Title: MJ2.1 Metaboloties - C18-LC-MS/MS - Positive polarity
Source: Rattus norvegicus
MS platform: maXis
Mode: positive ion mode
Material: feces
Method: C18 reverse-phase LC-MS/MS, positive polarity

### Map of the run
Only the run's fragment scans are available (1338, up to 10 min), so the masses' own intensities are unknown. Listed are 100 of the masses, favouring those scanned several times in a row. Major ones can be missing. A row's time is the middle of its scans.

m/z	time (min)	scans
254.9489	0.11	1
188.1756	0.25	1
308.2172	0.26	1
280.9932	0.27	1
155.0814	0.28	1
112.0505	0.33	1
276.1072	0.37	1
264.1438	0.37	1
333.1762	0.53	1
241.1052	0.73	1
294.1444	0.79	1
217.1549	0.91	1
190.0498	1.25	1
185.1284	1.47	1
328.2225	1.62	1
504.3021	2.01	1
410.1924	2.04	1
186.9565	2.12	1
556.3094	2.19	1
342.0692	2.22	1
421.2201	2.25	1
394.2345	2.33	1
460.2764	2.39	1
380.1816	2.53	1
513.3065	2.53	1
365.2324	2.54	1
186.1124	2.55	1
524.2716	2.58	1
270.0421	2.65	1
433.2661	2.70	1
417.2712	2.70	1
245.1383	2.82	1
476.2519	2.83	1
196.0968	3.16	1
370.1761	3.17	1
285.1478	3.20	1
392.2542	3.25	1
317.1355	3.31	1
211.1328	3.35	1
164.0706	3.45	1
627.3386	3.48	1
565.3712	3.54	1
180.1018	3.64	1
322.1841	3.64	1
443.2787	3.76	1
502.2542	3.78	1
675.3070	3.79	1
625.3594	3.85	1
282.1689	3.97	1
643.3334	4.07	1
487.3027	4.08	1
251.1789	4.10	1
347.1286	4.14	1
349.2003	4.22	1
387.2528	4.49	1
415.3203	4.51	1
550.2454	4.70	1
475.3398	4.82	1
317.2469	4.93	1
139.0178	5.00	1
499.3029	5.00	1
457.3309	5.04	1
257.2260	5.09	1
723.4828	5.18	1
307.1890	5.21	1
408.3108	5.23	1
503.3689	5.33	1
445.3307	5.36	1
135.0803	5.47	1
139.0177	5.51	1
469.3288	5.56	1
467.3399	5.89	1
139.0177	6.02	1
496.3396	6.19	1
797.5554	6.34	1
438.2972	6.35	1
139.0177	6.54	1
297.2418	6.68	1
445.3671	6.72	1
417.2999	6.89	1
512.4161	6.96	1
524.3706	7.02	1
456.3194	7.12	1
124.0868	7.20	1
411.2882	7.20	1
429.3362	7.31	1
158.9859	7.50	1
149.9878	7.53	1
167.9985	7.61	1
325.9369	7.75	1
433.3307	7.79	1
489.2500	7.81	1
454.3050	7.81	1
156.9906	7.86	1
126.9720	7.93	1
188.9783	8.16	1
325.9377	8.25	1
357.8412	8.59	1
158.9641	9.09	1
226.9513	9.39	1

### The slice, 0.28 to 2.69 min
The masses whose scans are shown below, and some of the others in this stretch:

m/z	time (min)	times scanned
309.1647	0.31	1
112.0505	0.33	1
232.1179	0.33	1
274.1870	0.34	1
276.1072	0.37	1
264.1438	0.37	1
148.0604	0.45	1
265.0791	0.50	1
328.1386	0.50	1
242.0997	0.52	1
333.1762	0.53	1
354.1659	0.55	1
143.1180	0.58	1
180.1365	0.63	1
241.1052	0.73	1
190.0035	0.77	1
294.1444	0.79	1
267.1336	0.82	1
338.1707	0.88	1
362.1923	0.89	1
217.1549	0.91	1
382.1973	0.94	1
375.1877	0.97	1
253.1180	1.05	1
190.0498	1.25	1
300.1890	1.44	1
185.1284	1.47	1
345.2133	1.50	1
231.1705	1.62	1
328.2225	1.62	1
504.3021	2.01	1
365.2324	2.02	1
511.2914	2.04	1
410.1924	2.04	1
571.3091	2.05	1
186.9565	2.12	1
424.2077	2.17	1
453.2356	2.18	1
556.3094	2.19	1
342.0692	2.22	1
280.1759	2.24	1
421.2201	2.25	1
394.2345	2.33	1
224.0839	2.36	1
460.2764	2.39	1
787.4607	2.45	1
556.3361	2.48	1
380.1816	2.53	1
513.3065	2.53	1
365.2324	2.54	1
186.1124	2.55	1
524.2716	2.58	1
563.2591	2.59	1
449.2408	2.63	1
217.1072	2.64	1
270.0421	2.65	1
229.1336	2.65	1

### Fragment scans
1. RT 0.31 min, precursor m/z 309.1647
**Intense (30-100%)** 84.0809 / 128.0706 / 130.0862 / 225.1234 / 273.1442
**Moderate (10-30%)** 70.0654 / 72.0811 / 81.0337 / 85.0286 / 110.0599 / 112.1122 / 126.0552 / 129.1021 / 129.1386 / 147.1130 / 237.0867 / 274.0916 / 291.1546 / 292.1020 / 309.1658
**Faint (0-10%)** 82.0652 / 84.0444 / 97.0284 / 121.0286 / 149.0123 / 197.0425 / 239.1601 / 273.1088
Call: [M+H]+ of C12H24N2O7, probably fructosyl-lysine, NC(CCCCNCC(=O)C(O)C(O)C(O)CO)C(=O)O. Confidence 0.75. Likely class: Carboxylic acids and derivatives.
Chance of each structure for C12H24N2O7 [M+H]+:
- 75% fructosyl-lysine, NC(CCCCNCC(=O)C(O)C(O)C(O)CO)C(=O)O
- 25% none of these
Fragment ions:
- 70.0654 C4H8N+
- 72.0811 C4H10N+
- 81.0337 C5H5O+
- 82.0652 C5H8N+
- 84.0444 C4H6NO+
- 84.0809 C5H10N+
- 85.0286 C4H5O2+
- 97.0284 C5H5O2+
- 110.0599 C6H8NO+
- 112.1122 C7H14N+
- 121.0286 C7H5O2+
- 126.0552 C6H8NO2+
- 128.0706 C6H10NO2+
- 129.1021 C6H13N2O+
- 129.1386 C7H17N2+
- 130.0862 C6H12NO2+ (*CCCCC(N)C(=O)O)
- 147.1130 C6H15N2O2+ (*NCCCCC(N)C(=O)O)
- 225.1234 C11H17N2O3+
- 239.1601 C9H23N2O5+
- 273.1442 C12H21N2O5+
- 291.1546 C12H23N2O6+
- 309.1658 C12H25N2O7+ precursor

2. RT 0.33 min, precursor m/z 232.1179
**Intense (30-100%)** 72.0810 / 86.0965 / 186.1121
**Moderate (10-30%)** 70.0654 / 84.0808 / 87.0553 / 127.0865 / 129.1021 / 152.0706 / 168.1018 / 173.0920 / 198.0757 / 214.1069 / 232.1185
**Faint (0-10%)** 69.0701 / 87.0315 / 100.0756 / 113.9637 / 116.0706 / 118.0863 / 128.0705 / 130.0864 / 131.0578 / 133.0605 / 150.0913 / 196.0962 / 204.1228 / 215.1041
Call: Ion formula C10H18NO5+; adduct and structure open. Confidence 0.98. Likely class: Carboxylic acids and derivatives. A better scan would help confirm this.
Fragment ions:
- 69.0701 C5H9+
- 70.0654 C4H8N+
- 72.0810 C4H10N+
- 84.0808 C5H10N+
- 86.0965 C5H12N+
- 100.0756 C5H10NO+
- 116.0706 C5H10NO2+
- 118.0863 C5H12NO2+
- 128.0705 C6H10NO2+
- 130.0864 C6H12NO2+
- 150.0913 C9H12NO+
- 152.0706 C8H10NO2+
- 168.1018 C9H14NO2+
- 186.1121 C9H16NO3+
- 196.0962 C10H14NO3+
- 198.0757 C9H12NO4+
- 204.1228 C9H18NO4+
- 214.1069 C10H16NO4+
- 232.1185 C10H18NO5+ precursor

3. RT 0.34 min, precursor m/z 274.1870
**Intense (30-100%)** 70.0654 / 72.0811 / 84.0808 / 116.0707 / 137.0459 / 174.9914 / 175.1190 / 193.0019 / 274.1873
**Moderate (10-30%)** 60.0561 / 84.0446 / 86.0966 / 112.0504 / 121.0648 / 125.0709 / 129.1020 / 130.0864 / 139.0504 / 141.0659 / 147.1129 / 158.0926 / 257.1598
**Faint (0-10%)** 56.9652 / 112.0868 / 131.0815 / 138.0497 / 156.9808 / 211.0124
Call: Best ion formula, uncertain: C11H24N5O3+. Confidence 0.70. Likely class: Carboxylic acids and derivatives.
Fragment ions:
- 70.0654 C4H8N+
- 72.0811 C4H10N+
- 84.0446 C4H6NO+
- 84.0808 C5H10N+
- 86.0966 C5H12N+
- 112.0504 C4H6N3O+
- 112.0868 C5H10N3+
- 116.0707 C5H10NO2+
- 121.0648 C8H9O+
- 125.0709 C6H9N2O+
- 129.1020 C6H13N2O+
- 130.0864 C6H12NO2+
- 131.0815 C5H11N2O2+
- 137.0459 C5H5N4O+
- 141.0659 C6H9N2O2+
- 147.1129 C6H15N2O2+
- 158.0926 C6H12N3O2+
- 175.1190 C6H15N4O2+
- 257.1598 C11H21N4O3+
- 274.1873 C11H24N5O3+ precursor

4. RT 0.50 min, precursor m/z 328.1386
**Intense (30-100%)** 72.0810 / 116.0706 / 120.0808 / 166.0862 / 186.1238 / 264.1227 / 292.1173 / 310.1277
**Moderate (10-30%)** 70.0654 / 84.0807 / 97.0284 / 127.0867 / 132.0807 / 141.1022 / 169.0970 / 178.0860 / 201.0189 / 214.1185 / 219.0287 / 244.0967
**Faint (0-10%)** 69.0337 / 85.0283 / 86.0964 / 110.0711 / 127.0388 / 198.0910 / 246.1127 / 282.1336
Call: Ion C15H22NO7+, likely [M+H]+ of C15H21NO7; structure open. Confidence 0.76.
Fragment ions:
- 69.0337 C4H5O+
- 70.0654 C4H8N+
- 72.0810 C4H10N+
- 84.0807 C5H10N+
- 85.0283 C4H5O2+
- 86.0964 C5H12N+
- 97.0284 C5H5O2+
- 116.0706 C5H10NO2+
- 120.0808 C8H10N+
- 127.0388 C6H7O3+
- 132.0807 C9H10N+
- 166.0862 C9H12NO2+
- 178.0860 C10H12NO2+
- 198.0910 C13H12NO+
- 244.0967 C14H14NO3+
- 246.1127 C14H16NO3+
- 264.1227 C14H18NO4+
- 282.1336 C14H20NO5+
- 292.1173 C15H18NO5+
- 310.1277 C15H20NO6+

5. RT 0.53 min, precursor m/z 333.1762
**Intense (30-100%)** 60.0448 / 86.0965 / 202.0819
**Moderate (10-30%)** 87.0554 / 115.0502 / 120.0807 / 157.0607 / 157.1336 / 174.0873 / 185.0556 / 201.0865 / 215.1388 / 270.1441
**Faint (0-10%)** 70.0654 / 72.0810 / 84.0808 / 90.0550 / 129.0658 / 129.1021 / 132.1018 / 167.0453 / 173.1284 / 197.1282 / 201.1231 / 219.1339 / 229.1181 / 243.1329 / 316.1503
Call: Tentatively Leu-Asn-Ser, CC(C)CC(N)C(=O)NC(CC(N)=O)C(=O)NC(CO)C(=O)O or a related isomer (C13H24N4O6, [M+H]+). Confidence 0.51.
Fragment ions:
- 60.0448 C2H6NO+
- 70.0654 C4H8N+
- 72.0810 C4H10N+
- 84.0808 C5H10N+
- 86.0965 C5H12N+
- 87.0554 C3H7N2O+
- 90.0550 C3H8NO2+
- 115.0502 C4H7N2O2+
- 120.0807 C8H10N+
- 129.0658 C5H9N2O2+
- 129.1021 C6H13N2O+
- 132.1018 C6H14NO2+
- 157.0607 C6H9N2O3+
- 157.1336 C8H17N2O+
- 167.0453 C7H7N2O3+
- 173.1284 C8H17N2O2+
- 174.0873 C6H12N3O3+
- 185.0556 C7H9N2O4+
- 197.1282 C10H17N2O2+
- 201.0865 C8H13N2O4+
- 201.1231 C9H17N2O3+
- 202.0819 C7H12N3O4+
- 215.1388 C10H19N2O3+
- 219.1339 C9H19N2O4+
- 229.1181 C10H17N2O4+
- 243.1329 C11H19N2O4+
- 270.1441 C12H20N3O4+
- 316.1503 C13H22N3O6+

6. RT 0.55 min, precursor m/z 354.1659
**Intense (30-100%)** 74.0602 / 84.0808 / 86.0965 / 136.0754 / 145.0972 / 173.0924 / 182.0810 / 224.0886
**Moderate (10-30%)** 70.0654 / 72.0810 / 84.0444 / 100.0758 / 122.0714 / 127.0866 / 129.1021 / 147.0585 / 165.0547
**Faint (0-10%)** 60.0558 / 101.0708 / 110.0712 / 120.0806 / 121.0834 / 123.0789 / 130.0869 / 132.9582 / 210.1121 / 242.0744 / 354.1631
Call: Tentatively Ala-Thr-Tyr, CC(N)C(=O)NC(C(=O)NC(Cc1ccc(O)cc1)C(=O)O)C(C)O or a related isomer (C16H23N3O6, [M+H]+). Confidence 0.50.
Chance of each structure for C16H23N3O6 [M+H]+:
- 10% Thr-Ala-Tyr, CC(NC(=O)C(N)C(C)O)C(=O)NC(Cc1ccc(O)cc1)C(=O)O
- 10% Ala-Thr-Tyr, CC(N)C(=O)NC(C(=O)NC(Cc1ccc(O)cc1)C(=O)O)C(C)O
- 80% none of these
Fragment ions:
- 70.0654 C4H8N+
- 72.0810 C4H10N+
- 74.0602 C3H8NO+
- 84.0444 C4H6NO+
- 84.0808 C5H10N+
- 86.0965 C5H12N+
- 100.0758 C5H10NO+
- 101.0708 C4H9N2O+
- 110.0712 C5H8N3+
- 120.0806 C8H10N+
- 122.0714 C6H8N3+
- 127.0866 C6H11N2O+
- 129.1021 C6H13N2O+
- 130.0869 C6H12NO2+
- 136.0754 C8H10NO+
- 145.0972 C6H13N2O2+
- 165.0547 C9H9O3+
- 173.0924 C7H13N2O3+
- 182.0810 C9H12NO3+
- 210.1121 C11H16NO3+
- 224.0886 C6H14N3O6+
- 354.1631 C16H24N3O6+ precursor

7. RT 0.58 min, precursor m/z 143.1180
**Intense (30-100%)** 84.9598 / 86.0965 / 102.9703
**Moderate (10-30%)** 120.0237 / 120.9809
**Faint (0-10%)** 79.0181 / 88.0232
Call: Best ion formula, uncertain: C7H15N2O+. A better scan would help confirm this. Some main peaks are unassigned, so the spectrum may be mixed.

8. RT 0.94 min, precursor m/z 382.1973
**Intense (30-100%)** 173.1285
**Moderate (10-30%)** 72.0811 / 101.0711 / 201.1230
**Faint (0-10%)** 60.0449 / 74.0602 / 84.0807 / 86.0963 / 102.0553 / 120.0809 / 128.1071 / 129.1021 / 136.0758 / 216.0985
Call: Tentatively Thr-Val-Tyr, CC(C)C(NC(=O)C(N)C(C)O)C(=O)NC(Cc1ccc(O)cc1)C(=O)O or a related isomer (C18H27N3O6, [M+H]+). Confidence 0.52.
Chance of each structure for C18H27N3O6 [M+H]+:
- 20% Thr-Val-Tyr, CC(C)C(NC(=O)C(N)C(C)O)C(=O)NC(Cc1ccc(O)cc1)C(=O)O
- 5% Val-Thr-Tyr, CC(C)C(N)C(=O)NC(C(=O)NC(Cc1ccc(O)cc1)C(=O)O)C(C)O
- 5% Ser-Ile-Tyr, CCC(C)C(NC(=O)C(N)CO)C(=O)NC(Cc1ccc(O)cc1)C(=O)O
- 70% none of these
Fragment ions:
- 60.0449 C2H6NO+
- 72.0811 C4H10N+
- 74.0602 C3H8NO+
- 84.0807 C5H10N+
- 86.0963 C5H12N+
- 101.0711 C4H9N2O+
- 102.0553 C4H8NO2+
- 120.0809 C8H10N+
- 128.1071 C7H14NO+
- 129.1021 C6H13N2O+
- 136.0758 C8H10NO+
- 173.1285 C8H17N2O2+
- 201.1230 C9H17N2O3+
- 216.0985 C8H14N3O4+

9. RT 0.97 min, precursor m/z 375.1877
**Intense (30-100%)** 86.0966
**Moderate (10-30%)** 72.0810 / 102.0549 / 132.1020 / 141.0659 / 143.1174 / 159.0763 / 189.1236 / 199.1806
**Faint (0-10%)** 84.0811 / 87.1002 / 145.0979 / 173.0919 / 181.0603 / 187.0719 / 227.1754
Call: Ion C15H27N4O7+, likely [M+H]+ of C15H26N4O7; structure open. Confidence 0.89. Likely class: Polypeptides.
Fragment ions:
- 72.0810 C4H10N+
- 84.0811 C5H10N+
- 86.0966 C5H12N+
- 102.0549 C4H8NO2+
- 132.1020 C6H14NO2+
- 141.0659 C6H9N2O2+
- 143.1174 C7H15N2O+
- 145.0979 C6H13N2O2+
- 159.0763 C6H11N2O3+
- 173.0919 C7H13N2O3+
- 181.0603 C8H9N2O3+
- 187.0719 C7H11N2O4+
- 189.1236 C8H17N2O3+
- 199.1806 C11H23N2O+
- 227.1754 C12H23N2O2+

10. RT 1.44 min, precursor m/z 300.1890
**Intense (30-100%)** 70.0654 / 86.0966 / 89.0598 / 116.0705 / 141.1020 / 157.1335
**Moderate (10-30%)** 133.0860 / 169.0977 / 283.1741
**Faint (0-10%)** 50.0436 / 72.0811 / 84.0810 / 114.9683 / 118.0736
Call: Fragments with one fitting formula: 157.1335 C8H17N2O+, 133.0860 C6H13O3+, 116.0705 C5H10NO2+, 89.0598 C4H9O2+, 86.0966 C5H12N+, 84.0810 C5H10N+, 72.0811 C4H10N+, 70.0654 C4H8N+. Often a marker: 89.0598 (polyethylene glycol unit), 86.0966 (leucine or isoleucine immonium), 70.0654 (proline immonium); isomers are possible.

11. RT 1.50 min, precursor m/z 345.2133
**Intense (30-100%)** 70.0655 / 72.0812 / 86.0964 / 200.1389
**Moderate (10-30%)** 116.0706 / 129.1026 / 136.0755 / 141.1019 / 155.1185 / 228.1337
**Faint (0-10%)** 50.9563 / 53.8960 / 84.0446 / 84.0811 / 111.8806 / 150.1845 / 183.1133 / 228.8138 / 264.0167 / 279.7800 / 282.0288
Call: Tentatively Asn-Ile-Val, CCC(C)C(NC(=O)C(N)CC(N)=O)C(=O)NC(C(=O)O)C(C)C or a related isomer (C15H28N4O5, [M+H]+). Confidence 0.52.
Chance of each structure for C15H28N4O5 [M+H]+:
- 29% Asn-Ile-Val, CCC(C)C(NC(=O)C(N)CC(N)=O)C(=O)NC(C(=O)O)C(C)C
- 7% Asn-Leu-Val, CC(C)CC(NC(=O)C(N)CC(N)=O)C(=O)NC(C(=O)O)C(C)C
- 64% none of these
Fragment ions:
- 70.0655 C4H8N+
- 72.0812 C4H10N+
- 84.0446 C4H6NO+
- 84.0811 C5H10N+
- 86.0964 C5H12N+
- 116.0706 C5H10NO2+
- 129.1026 C6H13N2O+
- 136.0755 C8H10NO+
- 141.1019 C7H13N2O+
- 155.1185 C8H15N2O+
- 183.1133 C9H15N2O2+
- 200.1389 C9H18N3O2+
- 228.1337 C10H18N3O3+

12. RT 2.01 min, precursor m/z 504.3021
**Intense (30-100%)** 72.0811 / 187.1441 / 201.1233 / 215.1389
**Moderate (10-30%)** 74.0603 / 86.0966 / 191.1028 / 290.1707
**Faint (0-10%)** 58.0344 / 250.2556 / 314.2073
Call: Fragments with one fitting formula: 86.0966 C5H12N+, 74.0603 C3H8NO+, 72.0811 C4H10N+.

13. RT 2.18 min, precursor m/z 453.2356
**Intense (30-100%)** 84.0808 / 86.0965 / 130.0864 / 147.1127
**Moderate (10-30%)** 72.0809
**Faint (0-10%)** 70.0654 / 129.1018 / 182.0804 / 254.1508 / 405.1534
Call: Fragments with one fitting formula: 147.1127 C6H15N2O2+, 130.0864 C6H12NO2+, 86.0965 C5H12N+, 84.0808 C5H10N+, 72.0809 C4H10N+, 70.0654 C4H8N+. Often a marker: 86.0965 (leucine or isoleucine immonium), 84.0808 (lysine or pipecolate immonium); isomers are possible.

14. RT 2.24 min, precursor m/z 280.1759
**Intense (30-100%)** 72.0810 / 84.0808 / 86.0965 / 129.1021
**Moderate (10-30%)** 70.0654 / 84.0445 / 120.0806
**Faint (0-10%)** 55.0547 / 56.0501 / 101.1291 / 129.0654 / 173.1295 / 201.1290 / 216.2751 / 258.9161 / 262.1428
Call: Fragments with one fitting formula: 86.0965 C5H12N+, 84.0808 C5H10N+, 72.0810 C4H10N+, 70.0654 C4H8N+, 56.0501 C3H6N+. Often a marker: 86.0965 (leucine or isoleucine immonium), 84.0808 (lysine or pipecolate immonium), 70.0654 (proline immonium); isomers are possible.

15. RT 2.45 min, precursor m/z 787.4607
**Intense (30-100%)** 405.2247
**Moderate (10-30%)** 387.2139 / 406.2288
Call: Best ion formula, uncertain: C42H68NaO12+. Confidence 0.67.
Fragment ions:
- 387.2139 C21H32NaO5+
- 405.2247 C21H34NaO6+

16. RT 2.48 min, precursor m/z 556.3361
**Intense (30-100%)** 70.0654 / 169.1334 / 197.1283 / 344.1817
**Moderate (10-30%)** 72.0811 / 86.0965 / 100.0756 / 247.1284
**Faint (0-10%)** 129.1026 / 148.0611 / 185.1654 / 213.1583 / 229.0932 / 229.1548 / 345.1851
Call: Fragments with one fitting formula: 86.0965 C5H12N+, 72.0811 C4H10N+, 70.0654 C4H8N+. Often a marker: 70.0654 (proline immonium); isomers are possible.

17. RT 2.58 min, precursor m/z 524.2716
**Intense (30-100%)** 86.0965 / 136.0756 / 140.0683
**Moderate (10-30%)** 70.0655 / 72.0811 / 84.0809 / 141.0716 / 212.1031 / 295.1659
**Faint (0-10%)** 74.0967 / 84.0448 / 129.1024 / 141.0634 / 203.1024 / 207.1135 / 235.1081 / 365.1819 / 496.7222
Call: Fragments with one fitting formula: 129.1024 C6H13N2O+, 86.0965 C5H12N+, 84.0809 C5H10N+, 72.0811 C4H10N+, 70.0655 C4H8N+. Often a marker: 86.0965 (leucine or isoleucine immonium), 70.0655 (proline immonium); isomers are possible.

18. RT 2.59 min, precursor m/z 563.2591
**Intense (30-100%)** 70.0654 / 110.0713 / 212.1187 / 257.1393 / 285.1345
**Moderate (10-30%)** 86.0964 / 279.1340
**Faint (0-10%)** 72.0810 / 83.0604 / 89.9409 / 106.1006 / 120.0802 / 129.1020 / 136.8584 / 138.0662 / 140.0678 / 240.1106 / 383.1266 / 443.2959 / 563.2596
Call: Best ion formula, uncertain: C29H35N6O6+. Confidence 0.54.
Chance of each structure for C29H34N6O6 [M+H]+:
- 8% NC(Cc1cnc[nH]1)C(=O)NC(Cc1ccccc1)C(=O)N1CCCC1C(=O)NC(Cc1ccc(O)cc1)C(=O)O (in silico)
- 3% NC(Cc1ccccc1)C(=O)NC(Cc1cnc[nH]1)C(=O)N1CCCC1C(=O)NC(Cc1ccc(O)cc1)C(=O)O (in silico)
- 89% none of these
Fragment ions:
- 70.0654 C4H8N+
- 72.0810 C4H10N+
- 83.0604 C4H7N2+
- 86.0964 C5H12N+
- 110.0713 C5H8N3+
- 120.0802 C8H10N+
- 129.1020 C6H13N2O+
- 138.0662 C6H8N3O+
- 212.1187 C13H14N3+
- 563.2596 C29H35N6O6+ precursor

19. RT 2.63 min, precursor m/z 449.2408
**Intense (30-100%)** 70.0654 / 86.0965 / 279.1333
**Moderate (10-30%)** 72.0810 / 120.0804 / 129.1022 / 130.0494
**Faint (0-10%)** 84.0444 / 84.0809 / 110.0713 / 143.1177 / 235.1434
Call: Best ion formula, uncertain: C22H33N4O6+. Confidence 0.56.
Fragment ions:
- 70.0654 C4H8N+
- 72.0810 C4H10N+
- 84.0444 C4H6NO+
- 84.0809 C5H10N+
- 86.0965 C5H12N+
- 110.0713 C5H8N3+
- 120.0804 C8H10N+
- 129.1022 C6H13N2O+
- 130.0494 C5H8NO3+
- 143.1177 C7H15N2O+
- 235.1434 C13H19N2O2+
- 279.1333 C14H19N2O4+

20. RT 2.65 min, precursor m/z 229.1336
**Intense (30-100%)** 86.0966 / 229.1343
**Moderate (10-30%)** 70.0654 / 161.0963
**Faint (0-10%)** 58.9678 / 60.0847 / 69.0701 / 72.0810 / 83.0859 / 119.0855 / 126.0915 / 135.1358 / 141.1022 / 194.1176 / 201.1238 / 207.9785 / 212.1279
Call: Best ion formula, uncertain: C14H17N2O+. Confidence 0.78.
Fragment ions:
- 69.0701 C5H9+
- 70.0654 C4H8N+
- 72.0810 C4H10N+
- 83.0859 C6H11+
- 86.0966 C5H12N+
- 119.0855 C9H11+
- 126.0915 C7H12NO+
- 141.1022 C7H13N2O+
- 161.0963 C11H13O+
- 229.1343 C14H17N2O+ precursor

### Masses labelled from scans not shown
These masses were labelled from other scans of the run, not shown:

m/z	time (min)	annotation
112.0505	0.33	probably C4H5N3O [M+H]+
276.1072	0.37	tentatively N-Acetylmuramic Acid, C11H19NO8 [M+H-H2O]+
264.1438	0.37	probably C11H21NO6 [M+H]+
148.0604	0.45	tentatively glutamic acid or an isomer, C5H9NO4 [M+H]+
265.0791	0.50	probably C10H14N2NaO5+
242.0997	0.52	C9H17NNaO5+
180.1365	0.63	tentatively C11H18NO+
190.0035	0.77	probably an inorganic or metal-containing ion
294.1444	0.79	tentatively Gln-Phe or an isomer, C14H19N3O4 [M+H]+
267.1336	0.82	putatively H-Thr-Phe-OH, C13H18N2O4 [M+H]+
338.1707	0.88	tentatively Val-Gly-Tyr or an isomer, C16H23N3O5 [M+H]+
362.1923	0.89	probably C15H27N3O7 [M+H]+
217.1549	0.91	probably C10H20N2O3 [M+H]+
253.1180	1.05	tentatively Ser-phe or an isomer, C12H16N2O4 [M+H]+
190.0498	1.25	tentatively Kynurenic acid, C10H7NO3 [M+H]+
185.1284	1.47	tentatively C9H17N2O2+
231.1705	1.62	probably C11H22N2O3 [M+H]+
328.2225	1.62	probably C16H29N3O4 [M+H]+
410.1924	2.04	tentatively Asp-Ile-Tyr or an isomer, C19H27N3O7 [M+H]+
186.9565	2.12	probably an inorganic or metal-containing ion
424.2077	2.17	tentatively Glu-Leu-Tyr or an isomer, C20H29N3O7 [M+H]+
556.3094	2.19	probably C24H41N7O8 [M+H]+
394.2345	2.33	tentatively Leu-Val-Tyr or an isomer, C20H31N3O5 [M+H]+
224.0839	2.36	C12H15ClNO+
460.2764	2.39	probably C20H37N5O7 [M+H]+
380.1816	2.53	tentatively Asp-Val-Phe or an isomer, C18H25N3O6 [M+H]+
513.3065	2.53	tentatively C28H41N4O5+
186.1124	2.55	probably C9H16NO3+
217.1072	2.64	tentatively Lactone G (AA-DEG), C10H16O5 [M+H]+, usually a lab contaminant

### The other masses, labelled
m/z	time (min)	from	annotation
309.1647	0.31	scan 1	likely fructosyl-lysine, C12H24N2O7 [M+H]+
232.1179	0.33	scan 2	probably C10H18NO5+
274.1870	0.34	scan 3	tentatively C11H24N5O3+
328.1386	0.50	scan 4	probably C15H21NO7 [M+H]+
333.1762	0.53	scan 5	tentatively Leu-Asn-Ser or an isomer, C13H24N4O6 [M+H]+
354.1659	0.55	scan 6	tentatively Ala-Thr-Tyr or an isomer, C16H23N3O6 [M+H]+
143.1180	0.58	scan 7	tentatively C7H15N2O+ (the spectrum may be mixed)
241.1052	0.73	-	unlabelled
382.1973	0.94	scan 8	tentatively Thr-Val-Tyr or an isomer, C18H27N3O6 [M+H]+
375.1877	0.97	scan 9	probably C15H26N4O7 [M+H]+
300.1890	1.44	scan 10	unlabelled
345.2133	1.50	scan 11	tentatively Asn-Ile-Val or an isomer, C15H28N4O5 [M+H]+
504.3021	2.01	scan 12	unlabelled
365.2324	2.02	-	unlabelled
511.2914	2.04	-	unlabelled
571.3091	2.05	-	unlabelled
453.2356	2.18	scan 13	unlabelled
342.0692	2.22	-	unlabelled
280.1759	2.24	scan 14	unlabelled
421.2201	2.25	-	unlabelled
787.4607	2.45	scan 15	tentatively C42H68NaO12+
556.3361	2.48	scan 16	unlabelled
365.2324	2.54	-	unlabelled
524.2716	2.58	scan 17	unlabelled
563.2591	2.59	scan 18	tentatively C29H35N6O6+
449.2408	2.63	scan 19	tentatively C22H33N4O6+
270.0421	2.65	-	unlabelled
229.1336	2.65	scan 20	tentatively C14H17N2O+